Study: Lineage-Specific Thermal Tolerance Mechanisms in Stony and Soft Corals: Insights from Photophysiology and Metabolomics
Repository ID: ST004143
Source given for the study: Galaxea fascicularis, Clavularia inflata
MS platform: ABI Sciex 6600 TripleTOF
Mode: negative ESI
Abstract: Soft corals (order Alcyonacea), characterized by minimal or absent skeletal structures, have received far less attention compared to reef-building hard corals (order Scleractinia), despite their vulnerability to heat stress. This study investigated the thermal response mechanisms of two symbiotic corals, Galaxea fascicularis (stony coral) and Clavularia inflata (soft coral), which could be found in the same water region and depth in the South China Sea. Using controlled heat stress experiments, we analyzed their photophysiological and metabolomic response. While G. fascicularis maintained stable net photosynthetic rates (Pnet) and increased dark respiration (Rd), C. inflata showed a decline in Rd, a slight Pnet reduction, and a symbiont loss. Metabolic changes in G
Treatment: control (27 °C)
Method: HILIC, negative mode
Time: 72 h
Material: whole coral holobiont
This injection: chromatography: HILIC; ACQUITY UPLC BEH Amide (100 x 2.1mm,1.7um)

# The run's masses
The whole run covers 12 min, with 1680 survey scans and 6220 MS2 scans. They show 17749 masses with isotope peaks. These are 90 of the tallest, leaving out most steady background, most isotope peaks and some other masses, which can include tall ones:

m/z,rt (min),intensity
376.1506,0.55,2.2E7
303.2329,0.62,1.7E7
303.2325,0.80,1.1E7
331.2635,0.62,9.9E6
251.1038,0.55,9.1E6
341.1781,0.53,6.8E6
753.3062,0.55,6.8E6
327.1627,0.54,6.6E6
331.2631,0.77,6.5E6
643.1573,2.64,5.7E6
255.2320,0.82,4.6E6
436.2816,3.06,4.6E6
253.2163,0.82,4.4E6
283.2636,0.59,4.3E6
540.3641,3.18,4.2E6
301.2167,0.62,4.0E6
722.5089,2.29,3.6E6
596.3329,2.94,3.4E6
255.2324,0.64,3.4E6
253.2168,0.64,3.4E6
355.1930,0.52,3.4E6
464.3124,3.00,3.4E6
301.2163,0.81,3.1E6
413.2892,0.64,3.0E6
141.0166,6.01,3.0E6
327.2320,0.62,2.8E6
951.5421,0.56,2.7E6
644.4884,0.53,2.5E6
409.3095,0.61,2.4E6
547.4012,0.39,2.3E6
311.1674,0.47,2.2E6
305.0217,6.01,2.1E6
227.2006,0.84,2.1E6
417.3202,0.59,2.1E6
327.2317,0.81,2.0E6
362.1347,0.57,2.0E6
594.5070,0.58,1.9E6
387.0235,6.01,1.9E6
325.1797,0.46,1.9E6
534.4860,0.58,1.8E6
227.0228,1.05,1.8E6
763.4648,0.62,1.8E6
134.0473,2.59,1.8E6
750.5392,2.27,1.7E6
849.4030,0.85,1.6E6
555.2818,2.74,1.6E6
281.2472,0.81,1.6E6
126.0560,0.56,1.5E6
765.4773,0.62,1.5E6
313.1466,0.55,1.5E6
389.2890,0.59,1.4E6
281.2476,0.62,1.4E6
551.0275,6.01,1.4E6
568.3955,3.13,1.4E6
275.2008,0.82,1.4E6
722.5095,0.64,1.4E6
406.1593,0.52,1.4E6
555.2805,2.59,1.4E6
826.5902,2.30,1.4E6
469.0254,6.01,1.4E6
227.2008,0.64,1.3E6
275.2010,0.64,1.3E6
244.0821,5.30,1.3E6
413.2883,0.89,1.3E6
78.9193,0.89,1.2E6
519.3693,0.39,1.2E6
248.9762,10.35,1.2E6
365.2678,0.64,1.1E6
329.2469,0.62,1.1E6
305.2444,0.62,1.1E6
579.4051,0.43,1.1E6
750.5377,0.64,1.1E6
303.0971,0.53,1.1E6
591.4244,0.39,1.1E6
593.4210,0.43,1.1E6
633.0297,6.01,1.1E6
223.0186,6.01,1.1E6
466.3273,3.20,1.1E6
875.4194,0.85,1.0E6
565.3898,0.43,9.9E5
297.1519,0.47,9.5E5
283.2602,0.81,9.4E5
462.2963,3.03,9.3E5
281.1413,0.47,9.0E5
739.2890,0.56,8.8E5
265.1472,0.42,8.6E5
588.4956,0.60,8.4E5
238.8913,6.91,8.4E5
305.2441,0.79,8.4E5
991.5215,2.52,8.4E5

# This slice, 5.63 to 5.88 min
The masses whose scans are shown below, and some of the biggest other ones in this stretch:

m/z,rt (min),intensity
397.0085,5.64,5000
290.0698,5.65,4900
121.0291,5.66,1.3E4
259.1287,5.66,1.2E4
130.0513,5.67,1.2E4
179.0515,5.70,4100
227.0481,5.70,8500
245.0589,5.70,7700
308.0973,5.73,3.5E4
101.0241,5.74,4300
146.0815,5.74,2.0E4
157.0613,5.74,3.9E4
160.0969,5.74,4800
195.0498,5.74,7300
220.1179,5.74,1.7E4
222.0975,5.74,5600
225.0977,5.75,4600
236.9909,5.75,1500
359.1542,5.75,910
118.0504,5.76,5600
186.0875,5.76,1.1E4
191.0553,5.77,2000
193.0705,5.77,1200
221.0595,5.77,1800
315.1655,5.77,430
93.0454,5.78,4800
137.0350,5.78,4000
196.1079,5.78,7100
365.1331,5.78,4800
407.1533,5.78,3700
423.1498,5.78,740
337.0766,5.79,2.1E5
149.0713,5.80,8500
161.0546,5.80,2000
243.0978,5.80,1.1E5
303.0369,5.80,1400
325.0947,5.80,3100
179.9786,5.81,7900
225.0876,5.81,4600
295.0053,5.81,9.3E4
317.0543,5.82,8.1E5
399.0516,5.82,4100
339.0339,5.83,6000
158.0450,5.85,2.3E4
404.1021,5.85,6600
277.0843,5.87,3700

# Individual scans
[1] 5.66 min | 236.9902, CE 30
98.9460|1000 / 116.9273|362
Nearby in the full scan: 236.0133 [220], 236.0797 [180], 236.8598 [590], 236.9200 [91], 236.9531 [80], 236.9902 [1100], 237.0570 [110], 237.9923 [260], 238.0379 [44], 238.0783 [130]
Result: Likely inorganic or metal-containing ion. This scan alone may not settle the call.

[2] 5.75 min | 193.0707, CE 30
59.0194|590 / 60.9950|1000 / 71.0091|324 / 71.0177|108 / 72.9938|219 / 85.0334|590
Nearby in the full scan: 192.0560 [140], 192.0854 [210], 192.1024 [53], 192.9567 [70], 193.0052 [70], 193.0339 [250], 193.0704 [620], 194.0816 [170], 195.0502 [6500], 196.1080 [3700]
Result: Tentative composition C7H13O6-. Some main peaks are unassigned, so the spectrum may be mixed.

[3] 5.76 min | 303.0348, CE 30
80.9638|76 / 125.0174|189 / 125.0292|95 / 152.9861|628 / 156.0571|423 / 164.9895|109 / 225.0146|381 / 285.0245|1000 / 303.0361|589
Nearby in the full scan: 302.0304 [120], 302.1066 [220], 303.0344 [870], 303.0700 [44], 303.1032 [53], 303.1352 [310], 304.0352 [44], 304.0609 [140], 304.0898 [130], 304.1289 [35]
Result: Neutral losses: H2O to 285.0245. Candidate ion formulas, none certain: C15H12ClN2OS- 0.35. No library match.

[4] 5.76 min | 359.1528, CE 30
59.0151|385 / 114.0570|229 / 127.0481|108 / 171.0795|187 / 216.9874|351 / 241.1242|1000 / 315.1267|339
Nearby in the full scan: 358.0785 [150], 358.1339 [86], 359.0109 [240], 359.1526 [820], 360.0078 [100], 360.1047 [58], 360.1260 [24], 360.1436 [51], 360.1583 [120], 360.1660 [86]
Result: By mass alone: 114.0570 C5H8NO2-, 59.0151 C2H3O2-. No confident formula. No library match.

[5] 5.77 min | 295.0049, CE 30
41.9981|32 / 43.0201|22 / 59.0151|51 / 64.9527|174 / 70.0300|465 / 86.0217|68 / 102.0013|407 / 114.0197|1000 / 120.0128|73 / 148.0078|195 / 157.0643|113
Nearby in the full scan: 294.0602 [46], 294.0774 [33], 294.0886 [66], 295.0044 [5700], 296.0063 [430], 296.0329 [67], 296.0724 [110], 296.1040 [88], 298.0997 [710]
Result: Ion C8H11N2O6S2-, likely [M-H]- of C8H12N2O6S2; structure open. Likely class: Carboxylic acids and derivatives.
Structure candidates for C8H12N2O6S2 [M-H]-, most likely first:
- 0.48 O=CNC(CSSCC(NC=O)C(=O)O)C(=O)O
- 0.12 O=CNC(CSSCC(C=O)NC(=O)O)C(=O)O
- 0.06 NC(CSSCC(C(=O)O)N(C=O)C=O)C(=O)O
- 0.34 none of these
Assigned peaks:
- m/z 148.0078 C4H6NO3S-
- m/z 120.0128 C3H6NO2S-
- m/z 114.0197 C4H4NO3-
- m/z 102.0013 C3H4NOS-
- m/z 70.0300 C3H4NO-
- m/z 64.9527 HS2-
- m/z 59.0151 C2H3O2-

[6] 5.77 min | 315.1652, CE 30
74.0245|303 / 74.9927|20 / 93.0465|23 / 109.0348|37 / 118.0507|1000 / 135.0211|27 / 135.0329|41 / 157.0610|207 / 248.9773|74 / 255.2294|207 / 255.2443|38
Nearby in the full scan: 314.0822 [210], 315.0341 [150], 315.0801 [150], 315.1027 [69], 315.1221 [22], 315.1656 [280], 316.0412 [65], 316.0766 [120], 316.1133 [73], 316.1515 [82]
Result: By mass alone: 74.0245 C2H4NO2-. Candidate ion formulas, none certain: C13H23N4O5- 0.16. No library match. The spectrum may be mixed.

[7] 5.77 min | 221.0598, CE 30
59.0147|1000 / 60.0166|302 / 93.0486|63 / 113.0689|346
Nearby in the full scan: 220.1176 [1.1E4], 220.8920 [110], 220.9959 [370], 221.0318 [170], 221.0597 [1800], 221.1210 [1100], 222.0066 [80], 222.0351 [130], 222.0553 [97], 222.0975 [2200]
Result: Ion C7H13N2O4S-, likely [M-H]- of C7H14N2O4S; structure open. Likely class: Carboxylic acids and derivatives. The spectrum may be mixed.
Assigned peaks:
- m/z 93.0486 C2H9N2S-
- m/z 59.0147 C2H3O2-

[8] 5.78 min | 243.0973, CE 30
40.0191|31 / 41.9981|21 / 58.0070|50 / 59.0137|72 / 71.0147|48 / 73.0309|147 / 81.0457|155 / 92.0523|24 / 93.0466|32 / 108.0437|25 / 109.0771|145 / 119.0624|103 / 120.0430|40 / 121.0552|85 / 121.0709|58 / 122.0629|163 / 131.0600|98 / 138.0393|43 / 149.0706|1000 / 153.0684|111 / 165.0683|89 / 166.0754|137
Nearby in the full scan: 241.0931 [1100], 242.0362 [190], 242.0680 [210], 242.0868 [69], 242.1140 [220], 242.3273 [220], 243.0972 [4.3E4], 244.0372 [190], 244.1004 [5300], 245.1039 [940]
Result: Tentative composition C10H15N2O5-.
Assigned peaks:
- m/z 165.0683 C8H9N2O2- (loss of C2H6O3)
- m/z 153.0684 C7H9N2O2- (loss of C3H6O3)
- m/z 149.0706 C8H9N2O- (loss of C2H6O4)
- m/z 138.0393 C3H8NO5-
- m/z 131.0600 C8H7N2-
- m/z 119.0624 C7H7N2-
- m/z 109.0771 C6H9N2-
- m/z 81.0457 C4H5N2-
- m/z 73.0309 C3H5O2-
- m/z 71.0147 C3H3O2-
- m/z 59.0137 C2H3O2-

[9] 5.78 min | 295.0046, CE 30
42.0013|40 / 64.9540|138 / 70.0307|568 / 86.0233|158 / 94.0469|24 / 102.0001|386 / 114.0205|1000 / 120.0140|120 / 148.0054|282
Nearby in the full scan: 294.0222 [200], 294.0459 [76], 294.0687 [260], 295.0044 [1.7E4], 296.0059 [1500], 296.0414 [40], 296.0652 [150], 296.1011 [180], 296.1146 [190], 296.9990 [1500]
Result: Ion C8H11N2O6S2-, likely [M-H]- of C8H12N2O6S2; structure open. Likely class: Carboxylic acids and derivatives.
Structure candidates for C8H12N2O6S2 [M-H]-, most likely first:
- 0.48 O=CNC(CSSCC(NC=O)C(=O)O)C(=O)O
- 0.12 O=CNC(CSSCC(C=O)NC(=O)O)C(=O)O
- 0.06 NC(CSSCC(C(=O)O)N(C=O)C=O)C(=O)O
- 0.34 none of these
Assigned peaks:
- m/z 120.0140 C3H6NO2S-
- m/z 114.0205 C4H4NO3-
- m/z 86.0233 C3H4NO2-
- m/z 70.0307 C3H4NO-
- m/z 64.9540 HS2-

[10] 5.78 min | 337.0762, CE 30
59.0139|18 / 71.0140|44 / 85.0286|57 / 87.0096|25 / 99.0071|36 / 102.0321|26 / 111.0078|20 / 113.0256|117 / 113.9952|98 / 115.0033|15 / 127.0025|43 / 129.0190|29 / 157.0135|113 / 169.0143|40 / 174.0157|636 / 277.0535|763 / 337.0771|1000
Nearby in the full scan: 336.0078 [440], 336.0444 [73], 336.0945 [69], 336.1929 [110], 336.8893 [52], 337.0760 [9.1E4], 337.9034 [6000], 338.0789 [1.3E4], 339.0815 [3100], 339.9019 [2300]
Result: Formula C12H18O11, ion [M-H]-. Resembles ascorbyl glucoside (C1(CO)OC(OC2=C(O)C(C(O)CO)OC2=O)C(O)C(O)C1O) but not peak for peak; possibly an isomer. Compound class: Lipids and lipid-like molecules > Fatty Acyls.
Assigned peaks:
- m/z 337.0771 C12H17O11- (precursor)
- m/z 277.0535 C10H13O9- (loss of C2H4O2)
- m/z 169.0143 C7H5O5-
- m/z 157.0135 C6H5O5-
- m/z 129.0190 C5H5O4-
- m/z 127.0025 C5H3O4-
- m/z 115.0033 C4H3O4-
- m/z 113.0256 C5H5O3-
- m/z 111.0078 C5H3O3-
- m/z 99.0071 C4H3O3-
- m/z 87.0096 C3H3O3-
- m/z 85.0286 C4H5O2-
- m/z 71.0140 C3H3O2-
- m/z 59.0139 C2H3O2-

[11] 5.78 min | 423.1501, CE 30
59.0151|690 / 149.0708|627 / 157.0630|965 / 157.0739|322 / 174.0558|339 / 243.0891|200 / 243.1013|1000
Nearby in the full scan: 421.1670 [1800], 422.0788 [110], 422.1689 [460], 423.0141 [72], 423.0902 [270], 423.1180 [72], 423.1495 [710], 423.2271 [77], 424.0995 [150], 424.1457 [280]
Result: Neutral losses: C6H12O6 to 243.0891. By mass alone: 59.0151 C2H3O2-. Candidate ion formulas, none certain: C18H23N4O8- 0.16. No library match.

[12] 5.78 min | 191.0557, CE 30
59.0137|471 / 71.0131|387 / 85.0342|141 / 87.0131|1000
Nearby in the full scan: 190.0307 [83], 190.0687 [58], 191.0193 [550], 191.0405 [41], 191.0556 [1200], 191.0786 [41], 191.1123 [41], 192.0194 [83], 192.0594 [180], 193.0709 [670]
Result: Ion C7H11O6-, likely [M-H]- of C7H12O6; structure open. Some main peaks are unassigned, so the spectrum may be mixed.

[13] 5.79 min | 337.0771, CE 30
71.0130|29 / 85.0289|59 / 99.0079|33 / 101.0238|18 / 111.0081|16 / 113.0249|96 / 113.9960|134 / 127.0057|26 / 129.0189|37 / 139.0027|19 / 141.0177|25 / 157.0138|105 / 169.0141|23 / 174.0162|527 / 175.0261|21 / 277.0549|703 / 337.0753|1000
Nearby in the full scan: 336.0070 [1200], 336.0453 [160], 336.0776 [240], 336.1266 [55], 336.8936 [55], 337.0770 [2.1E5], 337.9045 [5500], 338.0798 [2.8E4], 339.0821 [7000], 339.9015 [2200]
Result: [M-H]- of C12H18O11. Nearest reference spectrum ascorbyl glucoside, O=C1OC(C(O)CO)C(O)=C1OC1OC(CO)C(O)C(O)C1O; the fit is partial, so an isomer is as likely. Compound class: Fatty Acyls.
Assigned peaks:
- m/z 337.0753 C12H17O11- (precursor)
- m/z 277.0549 C10H13O9- (loss of C2H4O2)
- m/z 157.0138 C6H5O5-
- m/z 129.0189 C5H5O4-
- m/z 113.0249 C5H5O3-
- m/z 99.0079 C4H3O3-
- m/z 71.0130 C3H3O2-

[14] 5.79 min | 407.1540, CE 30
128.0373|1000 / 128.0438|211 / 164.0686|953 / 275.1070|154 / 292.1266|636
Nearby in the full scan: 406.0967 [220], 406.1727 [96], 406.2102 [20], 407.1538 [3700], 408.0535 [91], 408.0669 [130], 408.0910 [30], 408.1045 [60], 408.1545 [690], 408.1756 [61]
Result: Tentatively Asn-Glu-Phe, NC(=O)CC(N)C(=O)NC(CCC(=O)O)C(=O)NC(Cc1ccccc1)C(=O)O or a related isomer (C18H24N4O7, [M-H]-). This scan alone may not settle the call.
Structure candidates for C18H24N4O7 [M-H]-, most likely first:
- 0.34 Asn-Glu-Phe, NC(=O)CC(N)C(=O)NC(CCC(=O)O)C(=O)NC(Cc1ccccc1)C(=O)O
- 0.66 none of these

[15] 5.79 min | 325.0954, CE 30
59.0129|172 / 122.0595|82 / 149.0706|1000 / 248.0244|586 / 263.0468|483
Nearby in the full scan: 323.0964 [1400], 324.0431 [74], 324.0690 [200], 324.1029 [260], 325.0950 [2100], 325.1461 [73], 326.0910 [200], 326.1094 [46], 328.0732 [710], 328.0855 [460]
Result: By mass alone: 59.0129 C2H3O2-. Candidate ion formulas, none certain: C18H14FN2O3- 0.45; C15H15F2N2O4- 0.28; C13H17N4O4S- 0.18. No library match.

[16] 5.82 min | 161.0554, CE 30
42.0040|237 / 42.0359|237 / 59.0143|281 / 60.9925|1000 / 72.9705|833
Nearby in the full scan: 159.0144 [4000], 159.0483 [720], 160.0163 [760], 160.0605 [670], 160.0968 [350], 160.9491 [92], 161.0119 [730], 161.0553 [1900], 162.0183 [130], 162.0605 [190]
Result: By mass alone: 59.0143 C2H3O2-. No confident formula. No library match.

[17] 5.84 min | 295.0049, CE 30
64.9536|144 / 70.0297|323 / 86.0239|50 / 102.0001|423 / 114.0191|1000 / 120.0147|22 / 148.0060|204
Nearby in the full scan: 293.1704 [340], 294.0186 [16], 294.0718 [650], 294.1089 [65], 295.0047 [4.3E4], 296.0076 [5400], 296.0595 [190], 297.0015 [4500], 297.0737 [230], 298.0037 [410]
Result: Ion C8H11N2O6S2-, likely [M-H]- of C8H12N2O6S2; structure open. Likely class: Carboxylic acids and derivatives.
Structure candidates for C8H12N2O6S2 [M-H]-, most likely first:
- 0.48 O=CNC(CSSCC(NC=O)C(=O)O)C(=O)O
- 0.12 O=CNC(CSSCC(C=O)NC(=O)O)C(=O)O
- 0.06 NC(CSSCC(C(=O)O)N(C=O)C=O)C(=O)O
- 0.34 none of these
Assigned peaks:
- m/z 148.0060 C4H6NO3S-
- m/z 114.0191 C4H4NO3-
- m/z 86.0239 C3H4NO2-
- m/z 70.0297 C3H4NO-
- m/z 64.9536 HS2-

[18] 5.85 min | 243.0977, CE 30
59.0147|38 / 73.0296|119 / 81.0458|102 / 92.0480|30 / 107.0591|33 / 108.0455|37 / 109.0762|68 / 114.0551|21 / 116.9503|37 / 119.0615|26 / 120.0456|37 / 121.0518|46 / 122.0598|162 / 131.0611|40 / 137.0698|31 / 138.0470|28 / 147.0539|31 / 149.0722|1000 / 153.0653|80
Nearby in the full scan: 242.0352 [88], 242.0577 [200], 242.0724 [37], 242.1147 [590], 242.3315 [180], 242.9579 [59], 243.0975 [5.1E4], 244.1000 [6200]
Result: Tentative composition C10H15N2O5-.
Assigned peaks:
- m/z 153.0653 C7H9N2O2- (loss of C3H6O3)
- m/z 149.0722 C8H9N2O- (loss of C2H6O4)
- m/z 131.0611 C8H7N2-
- m/z 122.0598 C7H8NO-
- m/z 121.0518 C4H9O4-
- m/z 109.0762 C6H9N2-
- m/z 81.0458 C4H5N2-
- m/z 73.0296 C3H5O2-

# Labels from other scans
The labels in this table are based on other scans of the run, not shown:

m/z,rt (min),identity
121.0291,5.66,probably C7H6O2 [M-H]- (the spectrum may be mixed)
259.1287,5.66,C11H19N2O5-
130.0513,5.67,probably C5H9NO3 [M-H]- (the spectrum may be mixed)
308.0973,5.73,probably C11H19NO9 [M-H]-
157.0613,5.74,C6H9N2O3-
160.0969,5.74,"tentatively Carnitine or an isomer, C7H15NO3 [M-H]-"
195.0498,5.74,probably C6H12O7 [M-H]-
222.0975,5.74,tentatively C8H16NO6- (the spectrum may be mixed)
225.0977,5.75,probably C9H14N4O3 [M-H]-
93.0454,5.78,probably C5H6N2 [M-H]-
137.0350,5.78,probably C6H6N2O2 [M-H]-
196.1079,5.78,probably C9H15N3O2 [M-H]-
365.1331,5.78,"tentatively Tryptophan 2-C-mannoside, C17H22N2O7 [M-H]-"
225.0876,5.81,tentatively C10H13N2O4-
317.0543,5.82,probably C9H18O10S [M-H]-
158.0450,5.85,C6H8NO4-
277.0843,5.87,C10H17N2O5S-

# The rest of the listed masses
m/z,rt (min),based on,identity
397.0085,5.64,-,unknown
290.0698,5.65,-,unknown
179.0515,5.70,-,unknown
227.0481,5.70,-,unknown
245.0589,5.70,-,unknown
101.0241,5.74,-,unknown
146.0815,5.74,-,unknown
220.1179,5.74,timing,probably [M+CH3COO]- of the molecule that gives 160.0969 (tentatively Carnitine or an isomer)
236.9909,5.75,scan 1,probably an inorganic or metal-containing ion
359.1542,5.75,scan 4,unknown
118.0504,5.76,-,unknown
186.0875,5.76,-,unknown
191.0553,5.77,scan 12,probably C7H12O6 [M-H]- (the spectrum may be mixed)
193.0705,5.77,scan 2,tentatively C7H13O6- (the spectrum may be mixed)
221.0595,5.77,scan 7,probably C7H14N2O4S [M-H]- (the spectrum may be mixed)
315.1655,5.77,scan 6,unknown
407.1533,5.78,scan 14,"tentatively Asn-Glu-Phe or an isomer, C18H24N4O7 [M-H]-"
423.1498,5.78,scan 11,unknown
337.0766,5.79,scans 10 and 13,"tentatively ascorbyl glucoside or an isomer, C12H18O11 [M-H]-"
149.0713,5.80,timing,probably an in-source fragment of the molecule that gives 243.0978 (tentatively C10H15N2O5-)
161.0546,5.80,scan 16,unknown
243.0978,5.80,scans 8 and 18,tentatively C10H15N2O5-
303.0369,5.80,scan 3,unknown
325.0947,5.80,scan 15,unknown
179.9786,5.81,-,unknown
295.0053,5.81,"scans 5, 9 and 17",probably C8H12N2O6S2 [M-H]-
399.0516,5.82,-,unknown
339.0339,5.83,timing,probably [M+Na-2H]- of the molecule that gives 317.0543 (C9H18O10S)
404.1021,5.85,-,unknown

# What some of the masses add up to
- At 5.74 min, 2 masses probably come from one molecule, tentatively Carnitine or an isomer (C7H15NO3): 160.0969 [M-H]- and 220.1179 [M+CH3COO]-.
- At 5.82 min, 2 masses probably come from one molecule, C9H18O10S: 317.0543 [M-H]- and 339.0339 [M+Na-2H]-.